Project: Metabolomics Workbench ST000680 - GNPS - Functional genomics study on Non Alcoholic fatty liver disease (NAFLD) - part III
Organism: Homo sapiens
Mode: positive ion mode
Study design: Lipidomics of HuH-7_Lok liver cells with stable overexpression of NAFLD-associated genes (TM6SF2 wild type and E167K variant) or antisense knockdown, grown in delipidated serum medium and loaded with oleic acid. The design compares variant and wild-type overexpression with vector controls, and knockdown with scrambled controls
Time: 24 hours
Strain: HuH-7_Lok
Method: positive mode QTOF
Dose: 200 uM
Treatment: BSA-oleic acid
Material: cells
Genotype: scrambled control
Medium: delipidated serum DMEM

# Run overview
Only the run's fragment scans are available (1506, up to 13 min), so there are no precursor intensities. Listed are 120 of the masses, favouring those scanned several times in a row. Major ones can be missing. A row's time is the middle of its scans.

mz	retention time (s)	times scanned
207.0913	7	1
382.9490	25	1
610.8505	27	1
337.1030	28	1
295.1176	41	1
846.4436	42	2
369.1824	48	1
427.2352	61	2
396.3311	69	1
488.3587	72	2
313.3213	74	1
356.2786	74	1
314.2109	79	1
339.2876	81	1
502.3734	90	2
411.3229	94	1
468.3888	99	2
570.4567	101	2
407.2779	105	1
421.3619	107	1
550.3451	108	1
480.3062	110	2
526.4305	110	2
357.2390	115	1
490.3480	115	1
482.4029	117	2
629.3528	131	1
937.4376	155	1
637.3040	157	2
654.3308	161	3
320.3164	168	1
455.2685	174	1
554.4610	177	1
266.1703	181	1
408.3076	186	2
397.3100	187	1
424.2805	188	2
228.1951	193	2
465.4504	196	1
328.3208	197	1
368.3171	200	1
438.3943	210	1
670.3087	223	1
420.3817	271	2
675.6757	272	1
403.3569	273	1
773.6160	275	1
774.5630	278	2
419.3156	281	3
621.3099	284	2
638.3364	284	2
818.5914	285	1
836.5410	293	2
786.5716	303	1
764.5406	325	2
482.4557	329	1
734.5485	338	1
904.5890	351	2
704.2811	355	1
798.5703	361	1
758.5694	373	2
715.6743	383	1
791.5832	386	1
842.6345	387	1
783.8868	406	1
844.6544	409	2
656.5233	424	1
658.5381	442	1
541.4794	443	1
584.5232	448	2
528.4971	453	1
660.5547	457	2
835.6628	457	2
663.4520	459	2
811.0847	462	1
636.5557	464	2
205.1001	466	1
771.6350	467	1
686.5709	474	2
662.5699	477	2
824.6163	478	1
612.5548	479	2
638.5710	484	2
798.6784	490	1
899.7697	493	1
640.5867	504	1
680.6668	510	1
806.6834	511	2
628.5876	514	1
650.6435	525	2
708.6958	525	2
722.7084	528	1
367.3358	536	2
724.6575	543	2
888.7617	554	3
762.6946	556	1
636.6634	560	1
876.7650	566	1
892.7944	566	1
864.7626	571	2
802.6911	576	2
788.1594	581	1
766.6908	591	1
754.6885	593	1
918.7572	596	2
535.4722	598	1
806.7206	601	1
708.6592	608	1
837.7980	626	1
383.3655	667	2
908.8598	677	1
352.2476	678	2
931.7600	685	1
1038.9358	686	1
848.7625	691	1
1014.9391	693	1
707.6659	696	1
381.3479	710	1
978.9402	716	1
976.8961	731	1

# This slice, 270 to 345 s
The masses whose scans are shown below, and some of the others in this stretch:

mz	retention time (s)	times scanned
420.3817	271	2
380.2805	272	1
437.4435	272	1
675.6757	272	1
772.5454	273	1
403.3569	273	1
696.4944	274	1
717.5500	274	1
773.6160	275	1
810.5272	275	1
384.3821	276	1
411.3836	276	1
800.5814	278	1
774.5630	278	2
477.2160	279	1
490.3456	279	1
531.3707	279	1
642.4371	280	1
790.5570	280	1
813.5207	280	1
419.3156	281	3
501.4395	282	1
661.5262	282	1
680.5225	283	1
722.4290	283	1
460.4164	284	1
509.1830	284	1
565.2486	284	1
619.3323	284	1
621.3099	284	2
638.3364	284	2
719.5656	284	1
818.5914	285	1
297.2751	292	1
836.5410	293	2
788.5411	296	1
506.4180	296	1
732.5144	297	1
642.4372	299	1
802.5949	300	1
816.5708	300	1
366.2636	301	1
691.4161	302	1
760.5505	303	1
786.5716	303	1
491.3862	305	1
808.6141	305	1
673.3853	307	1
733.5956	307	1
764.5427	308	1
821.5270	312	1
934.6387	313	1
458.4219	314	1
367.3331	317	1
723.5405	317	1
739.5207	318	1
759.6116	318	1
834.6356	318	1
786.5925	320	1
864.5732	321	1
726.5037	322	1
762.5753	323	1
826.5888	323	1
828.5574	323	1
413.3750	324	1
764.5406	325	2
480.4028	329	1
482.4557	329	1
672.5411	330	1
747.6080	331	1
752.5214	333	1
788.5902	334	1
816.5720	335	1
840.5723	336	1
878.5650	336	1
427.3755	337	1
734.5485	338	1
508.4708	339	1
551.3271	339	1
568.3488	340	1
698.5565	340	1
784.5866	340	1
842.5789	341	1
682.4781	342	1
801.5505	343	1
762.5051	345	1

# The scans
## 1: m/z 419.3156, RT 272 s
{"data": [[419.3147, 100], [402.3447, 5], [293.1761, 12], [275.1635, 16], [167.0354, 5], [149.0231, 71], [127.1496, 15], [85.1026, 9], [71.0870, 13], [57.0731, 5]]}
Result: Best ion formula, uncertain: C26H43O4+. This spectrum alone may not be enough to confirm it. Estimated probability 0.64.
Peak assignments: 149.0231 C8H5O3+; 275.1635 C17H23O3+; 293.1761 C17H25O4+; 419.3147 precursor

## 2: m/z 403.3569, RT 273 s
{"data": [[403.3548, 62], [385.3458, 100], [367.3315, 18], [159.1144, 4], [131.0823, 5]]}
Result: Likely formula C27H46O2 ([M+H]+, ion C27H47O2+). Estimated probability 0.81. Class: Steroids and steroid derivatives. This scan alone may not settle the call.
Peak assignments: 385.3458 C27H45O+ (loss of H2O); 403.3548 precursor

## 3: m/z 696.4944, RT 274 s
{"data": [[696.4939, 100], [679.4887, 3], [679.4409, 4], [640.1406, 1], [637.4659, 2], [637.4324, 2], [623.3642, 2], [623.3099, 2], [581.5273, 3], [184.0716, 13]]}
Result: Best ion formula, uncertain: C39H71NO7P+. Estimated probability 0.71.
Peak assignments: 679.4887 C39H70NO6P+•; 696.4939 precursor

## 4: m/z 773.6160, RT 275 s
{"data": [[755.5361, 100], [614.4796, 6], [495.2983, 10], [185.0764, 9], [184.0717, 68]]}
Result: Best ion formula, uncertain: C43H86N2O7P+.

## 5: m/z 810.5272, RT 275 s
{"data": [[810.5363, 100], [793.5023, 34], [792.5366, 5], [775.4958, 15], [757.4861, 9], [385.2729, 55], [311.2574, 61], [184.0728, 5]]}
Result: Precursor loses NH3 to 793.5023. No confident formula. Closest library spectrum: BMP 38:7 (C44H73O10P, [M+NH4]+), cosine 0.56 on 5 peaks; too weak to name it.

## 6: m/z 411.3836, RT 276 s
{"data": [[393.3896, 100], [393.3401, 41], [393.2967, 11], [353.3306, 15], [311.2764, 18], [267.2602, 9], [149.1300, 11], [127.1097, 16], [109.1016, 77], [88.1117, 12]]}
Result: Best ion formula, uncertain: C26H51O3+. This scan alone may not settle the call.

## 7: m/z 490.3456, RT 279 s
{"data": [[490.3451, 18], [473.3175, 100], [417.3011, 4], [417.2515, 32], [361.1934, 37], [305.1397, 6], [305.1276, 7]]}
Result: Best ion formula, uncertain: C29H49NO3P+. Estimated probability 0.64.
Peak assignments: 305.1276 C17H22O3P+; 361.1934 C21H30O3P+; 473.3175 C29H46O3P+ (loss of NH3); 490.3451 precursor

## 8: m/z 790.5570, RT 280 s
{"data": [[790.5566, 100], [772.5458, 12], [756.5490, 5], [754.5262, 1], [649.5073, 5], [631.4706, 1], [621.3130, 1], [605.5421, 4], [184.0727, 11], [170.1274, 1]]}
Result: Best ion formula, uncertain: C42H81NO10P+. Estimated probability 0.69.
Peak assignments: 184.0727 C5H15NO4P+; 631.4706 C35H68O7P+; 649.5073 C39H69O7+; 772.5458 C42H79NO9P+ (loss of H2O); 790.5566 precursor

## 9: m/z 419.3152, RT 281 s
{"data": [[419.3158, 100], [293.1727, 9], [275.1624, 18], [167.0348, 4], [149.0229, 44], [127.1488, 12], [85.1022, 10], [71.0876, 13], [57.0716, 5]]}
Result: Likely Diisononyl phthalate, CC(C)CCCCCCOC(=O)c1ccccc1C(=O)OCCCCCCC(C)C or a close isomer (C26H42O4, [M+H]+). Estimated probability 0.76. Class: Benzene and substituted derivatives.
Peak assignments: 85.1022 C6H13+; 127.1488 C9H19+; 149.0229 C8H5O3+; 167.0348 C8H7O4+; 275.1624 C17H23O3+; 293.1727 C17H25O4+; 419.3158 precursor

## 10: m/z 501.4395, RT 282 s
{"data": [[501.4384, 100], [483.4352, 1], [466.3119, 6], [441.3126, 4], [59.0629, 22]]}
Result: Ion formula C32H57N2O2+; adduct and structure open. Another ion of the same compound would help confirm this.

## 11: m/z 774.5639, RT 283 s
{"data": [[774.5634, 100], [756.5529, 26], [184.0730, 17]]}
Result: Tentatively the lipid PC 34:2;O (C42H80NO9P, [M+H]+). This scan alone may not settle the call. Estimated probability 0.56.
Peak assignments: 184.0730 C5H15NO4P+; 756.5529 C42H79NO8P+ (loss of H2O); 774.5634 precursor

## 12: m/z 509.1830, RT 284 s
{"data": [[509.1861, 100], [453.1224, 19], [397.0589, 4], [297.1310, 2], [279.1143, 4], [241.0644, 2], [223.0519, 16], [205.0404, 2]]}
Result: Likely metal adduct ion. Estimated probability 0.66.

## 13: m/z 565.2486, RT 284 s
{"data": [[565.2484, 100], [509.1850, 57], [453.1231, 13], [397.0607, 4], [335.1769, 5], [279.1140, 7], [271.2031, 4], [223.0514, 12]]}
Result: Best ion formula, uncertain: C29H43O7P2+. Estimated probability 0.58.
Peak assignments: 223.0514 C11H12O3P+; 279.1140 C15H20O3P+; 397.0607 C17H19O7P2+; 453.1231 C21H27O7P2+; 509.1850 C25H35O7P2+ (loss of C4H8); 565.2484 precursor

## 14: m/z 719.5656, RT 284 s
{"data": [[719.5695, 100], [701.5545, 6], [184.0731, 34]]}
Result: Likely formula C39H79N2O7P ([M+H]+, ion C39H80N2O7P+). Estimated probability 0.87.
Peak assignments: 184.0731 C5H15NO4P+; 701.5545 C39H78N2O6P+ (loss of H2O); 719.5695 precursor

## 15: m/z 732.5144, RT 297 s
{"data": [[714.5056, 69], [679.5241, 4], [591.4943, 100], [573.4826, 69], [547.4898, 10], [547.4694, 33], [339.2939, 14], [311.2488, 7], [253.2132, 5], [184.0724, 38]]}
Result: Best ion formula, uncertain: C39H75NO9P+. Estimated probability 0.88. Class: Glycerophospholipids.
Peak assignments: 184.0724 C5H15NO4P+; 339.2939 C24H37N+•; 547.4694 C35H63O4+; 547.4898 C32H67O6+; 591.4943 C37H67O5+; 714.5056 C39H73NO8P+ (loss of H2O)

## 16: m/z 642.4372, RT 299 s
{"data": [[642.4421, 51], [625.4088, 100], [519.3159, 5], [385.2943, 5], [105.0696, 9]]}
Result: Precursor loses NH3 to 625.4088. By mass alone: 105.0696 C8H9+. No confident formula. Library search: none.

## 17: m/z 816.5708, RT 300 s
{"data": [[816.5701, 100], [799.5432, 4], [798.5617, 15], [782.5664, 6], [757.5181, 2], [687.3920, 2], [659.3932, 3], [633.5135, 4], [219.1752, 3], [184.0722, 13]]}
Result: Precursor loses NH3 to 799.5432, H2O to 798.5617. No confident formula. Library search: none.

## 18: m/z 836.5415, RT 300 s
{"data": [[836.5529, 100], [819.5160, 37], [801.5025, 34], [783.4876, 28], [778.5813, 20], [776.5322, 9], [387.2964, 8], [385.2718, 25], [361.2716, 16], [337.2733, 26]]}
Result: Best ion formula, uncertain: C46H79NO10P+. Estimated probability 0.87. Class: Glycerophospholipids. This scan alone may not settle the call.
Peak assignments: 337.2733 C21H37O3+; 361.2716 C23H37O3+; 801.5025 C46H74O9P+ (loss of H2O + NH3); 819.5160 C46H76O10P+ (loss of NH3)

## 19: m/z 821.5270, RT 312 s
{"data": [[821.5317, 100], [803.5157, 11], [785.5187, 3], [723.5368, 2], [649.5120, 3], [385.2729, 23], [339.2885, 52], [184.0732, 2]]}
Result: Best ion formula, uncertain: C46H78O10P+.
Peak assignments: 339.2885 C21H39O3+; 803.5157 C46H76O9P+ (loss of H2O); 821.5317 precursor

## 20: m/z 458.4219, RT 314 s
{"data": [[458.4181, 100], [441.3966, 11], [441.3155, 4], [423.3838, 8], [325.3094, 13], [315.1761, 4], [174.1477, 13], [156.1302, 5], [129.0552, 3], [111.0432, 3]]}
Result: Best ion formula, uncertain: C27H56NO4+. This scan alone may not settle the call. Estimated probability 0.79.
Peak assignments: 111.0432 C6H7O2+; 129.0552 C6H9O3+; 174.1477 C9H20NO2+; 325.3094 C21H41O2+; 423.3838 C27H51O3+ (loss of H2O + NH3); 458.4181 precursor

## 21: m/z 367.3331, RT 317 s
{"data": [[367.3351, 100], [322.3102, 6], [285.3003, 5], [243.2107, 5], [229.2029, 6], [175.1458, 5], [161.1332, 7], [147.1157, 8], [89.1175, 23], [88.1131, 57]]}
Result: By mass alone: 161.1332 C12H17+, 88.1131 C5H14N+. No confident formula. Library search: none.

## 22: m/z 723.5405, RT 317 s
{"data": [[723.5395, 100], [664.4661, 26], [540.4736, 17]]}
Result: Tentatively the lipid SM 34:2;O2 (C39H77N2O6P, [M+Na]+). Estimated probability 0.55.
Peak assignments: 664.4661 C36H68NNaO6P+ (loss of C3H9N); 723.5395 precursor

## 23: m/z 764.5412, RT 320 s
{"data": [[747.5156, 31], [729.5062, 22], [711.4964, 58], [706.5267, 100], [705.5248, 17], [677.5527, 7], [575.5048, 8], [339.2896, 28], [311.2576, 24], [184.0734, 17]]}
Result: Best ion formula, uncertain: C40H79NO10P+. Estimated probability 0.85. Class: Glycerophospholipids.
Peak assignments: 184.0734 C5H15NO4P+; 311.2576 C19H35O3+; 339.2896 C21H39O3+; 575.5048 C37H67O4+; 711.4964 C40H72O8P+ (loss of 2 H2O + NH3); 729.5062 C40H74O9P+ (loss of H2O + NH3); 747.5156 C40H76O10P+ (loss of NH3)

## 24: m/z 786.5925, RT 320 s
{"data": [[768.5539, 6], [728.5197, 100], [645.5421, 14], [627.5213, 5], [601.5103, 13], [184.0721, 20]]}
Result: Best ion formula, uncertain: C44H85NO8P+. Estimated probability 0.82.
Peak assignments: 184.0721 C5H15NO4P+; 645.5421 C41H73O5+; 728.5197 C40H75NO8P+ (loss of C4H10)

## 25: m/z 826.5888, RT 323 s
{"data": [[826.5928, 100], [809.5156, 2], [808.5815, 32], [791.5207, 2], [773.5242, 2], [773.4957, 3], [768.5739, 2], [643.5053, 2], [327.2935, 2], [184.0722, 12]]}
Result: Tentatively the lipid PC 38:4;O (C46H84NO9P, [M+H]+). This scan alone may not settle the call. Estimated probability 0.52.
Peak assignments: 184.0722 C5H15NO4P+; 808.5815 C46H83NO8P+ (loss of H2O); 826.5928 precursor

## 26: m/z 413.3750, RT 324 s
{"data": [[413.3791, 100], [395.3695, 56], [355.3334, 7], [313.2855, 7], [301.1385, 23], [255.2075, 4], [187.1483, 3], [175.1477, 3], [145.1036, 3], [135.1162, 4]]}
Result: Ion formula C29H49O+; adduct and structure open. This scan alone may not settle the call.

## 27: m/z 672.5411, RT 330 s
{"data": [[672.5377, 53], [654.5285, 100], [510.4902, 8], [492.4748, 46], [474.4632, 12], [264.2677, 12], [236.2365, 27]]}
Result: Probably HexCer 32:1;O2, C38H73NO8, as [M+H]+. Estimated probability 0.78.
Peak assignments: 236.2365 C16H30N+; 264.2677 C18H34N+; 474.4632 C32H60NO+; 492.4748 C32H62NO2+; 510.4902 C32H64NO3+; 654.5285 C38H72NO7+ (loss of H2O); 672.5377 precursor

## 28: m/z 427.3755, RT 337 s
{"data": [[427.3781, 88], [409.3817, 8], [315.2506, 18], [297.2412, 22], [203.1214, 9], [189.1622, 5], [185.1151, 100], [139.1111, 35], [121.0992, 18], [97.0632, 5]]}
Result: Best ion formula, uncertain: C26H51O4+. This scan alone may not settle the call.

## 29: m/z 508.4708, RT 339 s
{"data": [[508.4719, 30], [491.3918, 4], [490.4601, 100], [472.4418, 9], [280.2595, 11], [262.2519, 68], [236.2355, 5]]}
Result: Tentatively the lipid Cer 32:2;O2 (C32H61NO3, [M+H]+). Estimated probability 0.67.
Peak assignments: 236.2355 C16H30N+; 262.2519 C18H32N+; 490.4601 C32H60NO2+ (loss of H2O); 508.4719 precursor

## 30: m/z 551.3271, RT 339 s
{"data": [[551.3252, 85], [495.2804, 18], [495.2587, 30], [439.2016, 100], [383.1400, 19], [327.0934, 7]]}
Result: Likely formula C34H47O4P ([M+H]+, ion C34H48O4P+). Estimated probability 0.83. Class: Organic phosphoric acids and derivatives. This scan alone may not settle the call.
Candidates for C34H47O4P [M+H]+, with the chance of each: bis(2,4-ditert-butylphenyl) phenyl phosphate, CC(C)(C)c1ccc(OP(=O)(Oc2ccccc2)Oc2ccc(C(C)(C)C)cc2C(C)(C)C)c(C(C)(C)C)c1 (44%); other (56%)
Peak assignments: 383.1400 C22H24O4P+; 439.2016 C26H32O4P+; 551.3252 precursor

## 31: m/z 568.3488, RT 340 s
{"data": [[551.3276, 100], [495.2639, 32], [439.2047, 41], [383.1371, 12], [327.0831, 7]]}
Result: Likely formula C34H47O4P ([M+NH4]+, ion C34H51NO4P+). Estimated probability 0.90.
Candidates for C34H47O4P [M+NH4]+, with the chance of each: bis(2,4-ditert-butylphenyl) phenyl phosphate, CC(C)(C)c1ccc(OP(=O)(Oc2ccccc2)Oc2ccc(C(C)(C)C)cc2C(C)(C)C)c(C(C)(C)C)c1 (22%); CC(C)(C)c1ccc(OP(=O)(Oc2ccc(C(C)(C)C)cc2)Oc2ccc(C(C)(C)C)cc2C(C)(C)C)cc1 (in silico) (12%); other (66%)
Peak assignments: 439.2047 C26H32O4P+; 495.2639 C30H40O4P+ (loss of C4H11N); 551.3276 C34H48O4P+ (loss of NH3)

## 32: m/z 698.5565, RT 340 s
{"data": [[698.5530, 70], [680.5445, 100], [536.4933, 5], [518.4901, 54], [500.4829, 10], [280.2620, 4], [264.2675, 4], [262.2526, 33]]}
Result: Tentatively the lipid HexCer 34:2;O2 (C40H75NO8, [M+H]+). Estimated probability 0.52.
Peak assignments: 262.2526 C18H32N+; 264.2675 C18H34N+; 280.2620 C18H34NO+; 500.4829 C34H62NO+; 518.4901 C34H64NO2+; 680.5445 C40H74NO7+ (loss of H2O); 698.5530 precursor

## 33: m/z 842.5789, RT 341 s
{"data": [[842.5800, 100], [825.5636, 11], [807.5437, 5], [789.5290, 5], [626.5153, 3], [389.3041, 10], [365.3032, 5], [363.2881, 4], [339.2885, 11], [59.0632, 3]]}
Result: Best ion formula, uncertain: C50H76N5O6+. Another ion of the same compound would help confirm this. Estimated probability 0.81.
Peak assignments: 339.2885 C21H39O3+; 363.2881 C23H39O3+; 365.3032 C23H41O3+; 389.3041 C25H41O3+; 789.5290 C50H69N4O4+ (loss of 2 H2O + NH3); 807.5437 C50H71N4O5+ (loss of H2O + NH3); 842.5800 precursor

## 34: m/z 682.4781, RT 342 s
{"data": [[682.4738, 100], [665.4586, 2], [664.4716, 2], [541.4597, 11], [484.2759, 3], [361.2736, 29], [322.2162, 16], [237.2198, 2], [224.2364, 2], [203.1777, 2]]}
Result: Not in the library, but it fragments like PE O-36:5 offset by -42.0470 = -C3H6. Ion C38H69NO7P+, neutral C38H68NO7P. Probably C3H6 fewer (shorter chain); the site is not known. Treat the relationship as a lead only.
Peak assignments: 203.1777 C15H23+; 224.2364 C15H30N+; 237.2198 C16H29O+; 361.2736 C23H37O3+; 541.4597 C36H61O3+; 682.4738 precursor

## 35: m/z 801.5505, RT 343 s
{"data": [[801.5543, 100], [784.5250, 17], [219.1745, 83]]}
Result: [M+NH4]+ of C48H69N3O6; best candidate, uncertain: Irganox 3114, CC(C)(C)c1cc(Cn2c(=O)n(Cc3cc(C(C)(C)C)c(O)c(C(C)(C)C)c3)c(=O)n(Cc3cc(C(C)(C)C)c(O)c(C(C)(C)C)c3)c2=O)cc(C(C)(C)C)c1O. Estimated probability 0.65. Class: Benzene and substituted derivatives.
Candidates for C48H69N3O6 [M+NH4]+, with the chance of each: Irganox 3114, CC(C)(C)c1cc(Cn2c(=O)n(Cc3cc(C(C)(C)C)c(O)c(C(C)(C)C)c3)c(=O)n(Cc3cc(C(C)(C)C)c(O)c(C(C)(C)C)c3)c2=O)cc(C(C)(C)C)c1O (65%); other (35%)
Peak assignments: 219.1745 C15H23O+; 784.5250 C48H70N3O6+ (loss of NH3); 801.5543 precursor

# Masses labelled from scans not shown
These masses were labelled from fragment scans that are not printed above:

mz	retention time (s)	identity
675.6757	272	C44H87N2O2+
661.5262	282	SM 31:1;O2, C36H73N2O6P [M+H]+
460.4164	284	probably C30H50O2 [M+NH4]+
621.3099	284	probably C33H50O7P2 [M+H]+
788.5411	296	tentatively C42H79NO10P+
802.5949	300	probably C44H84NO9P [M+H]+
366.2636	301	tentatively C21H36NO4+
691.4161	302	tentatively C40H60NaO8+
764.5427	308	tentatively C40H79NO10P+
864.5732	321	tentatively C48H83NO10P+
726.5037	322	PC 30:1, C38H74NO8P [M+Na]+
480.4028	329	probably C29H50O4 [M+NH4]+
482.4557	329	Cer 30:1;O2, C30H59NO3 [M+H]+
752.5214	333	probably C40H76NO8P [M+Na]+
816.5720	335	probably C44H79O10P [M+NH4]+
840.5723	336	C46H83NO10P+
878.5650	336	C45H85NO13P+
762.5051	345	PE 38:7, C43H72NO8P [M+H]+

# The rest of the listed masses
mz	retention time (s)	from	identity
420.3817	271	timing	probably [M+NH4]+ of the molecule that gives 403.3569 (C27H46O2)
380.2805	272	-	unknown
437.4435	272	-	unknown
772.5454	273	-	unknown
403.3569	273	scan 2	probably C27H46O2 [M+H]+
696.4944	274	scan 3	tentatively C39H71NO7P+
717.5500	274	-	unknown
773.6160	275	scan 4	tentatively C43H86N2O7P+
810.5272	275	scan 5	unknown
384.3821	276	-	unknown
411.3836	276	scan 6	tentatively C26H51O3+
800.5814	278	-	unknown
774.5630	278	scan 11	tentatively PC 34:2;O, C42H80NO9P [M+H]+
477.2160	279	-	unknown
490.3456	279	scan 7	tentatively C29H49NO3P+
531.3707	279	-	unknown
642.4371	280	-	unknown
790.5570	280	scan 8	tentatively C42H81NO10P+
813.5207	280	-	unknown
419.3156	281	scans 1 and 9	likely Diisononyl phthalate or an isomer, C26H42O4 [M+H]+, usually a lab contaminant
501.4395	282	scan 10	probably C32H57N2O2+
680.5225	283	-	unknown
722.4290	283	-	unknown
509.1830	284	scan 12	probably a metal adduct ion
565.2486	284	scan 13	tentatively C29H43O7P2+
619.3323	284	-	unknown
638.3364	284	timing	probably [M+NH4]+ of the molecule that gives 621.3099 (C33H50O7P2)
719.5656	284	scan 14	probably C39H79N2O7P [M+H]+
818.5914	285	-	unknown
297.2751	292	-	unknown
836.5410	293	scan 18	tentatively C46H79NO10P+
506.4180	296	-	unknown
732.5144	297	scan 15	tentatively C39H75NO9P+
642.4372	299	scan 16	unknown
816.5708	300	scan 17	unknown
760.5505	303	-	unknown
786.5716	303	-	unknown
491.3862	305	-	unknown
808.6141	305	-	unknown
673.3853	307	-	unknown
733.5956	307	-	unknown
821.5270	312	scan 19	tentatively C46H78O10P+
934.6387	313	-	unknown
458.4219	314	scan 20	tentatively C27H56NO4+
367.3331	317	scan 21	unknown
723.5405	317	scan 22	tentatively SM 34:2;O2, C39H77N2O6P [M+Na]+
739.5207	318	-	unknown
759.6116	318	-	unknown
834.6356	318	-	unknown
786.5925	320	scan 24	tentatively C44H85NO8P+
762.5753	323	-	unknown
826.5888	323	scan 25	tentatively PC 38:4;O, C46H84NO9P [M+H]+
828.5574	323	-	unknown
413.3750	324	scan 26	probably C29H49O+
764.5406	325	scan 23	tentatively C40H79NO10P+
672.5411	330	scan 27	likely HexCer 32:1;O2, C38H73NO8 [M+H]+
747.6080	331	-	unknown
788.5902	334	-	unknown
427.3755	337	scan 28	tentatively C26H51O4+
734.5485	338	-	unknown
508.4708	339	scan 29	tentatively Cer 32:2;O2, C32H61NO3 [M+H]+
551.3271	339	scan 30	probably C34H47O4P [M+H]+
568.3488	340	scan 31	probably C34H47O4P [M+NH4]+
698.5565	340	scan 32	tentatively HexCer 34:2;O2, C40H75NO8 [M+H]+
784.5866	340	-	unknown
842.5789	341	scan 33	tentatively C50H76N5O6+
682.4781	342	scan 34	C38H69NO7P+
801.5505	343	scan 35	tentatively Irganox 3114, C48H69N3O6 [M+NH4]+, usually a lab contaminant

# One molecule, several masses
- At 273 s, 2 masses probably come from one molecule, C27H46O2: 403.3569 [M+H]+ and 420.3817 [M+NH4]+.
- At 284 s, 2 masses probably come from one molecule, C33H50O7P2: 621.3099 [M+H]+ and 638.3364 [M+NH4]+.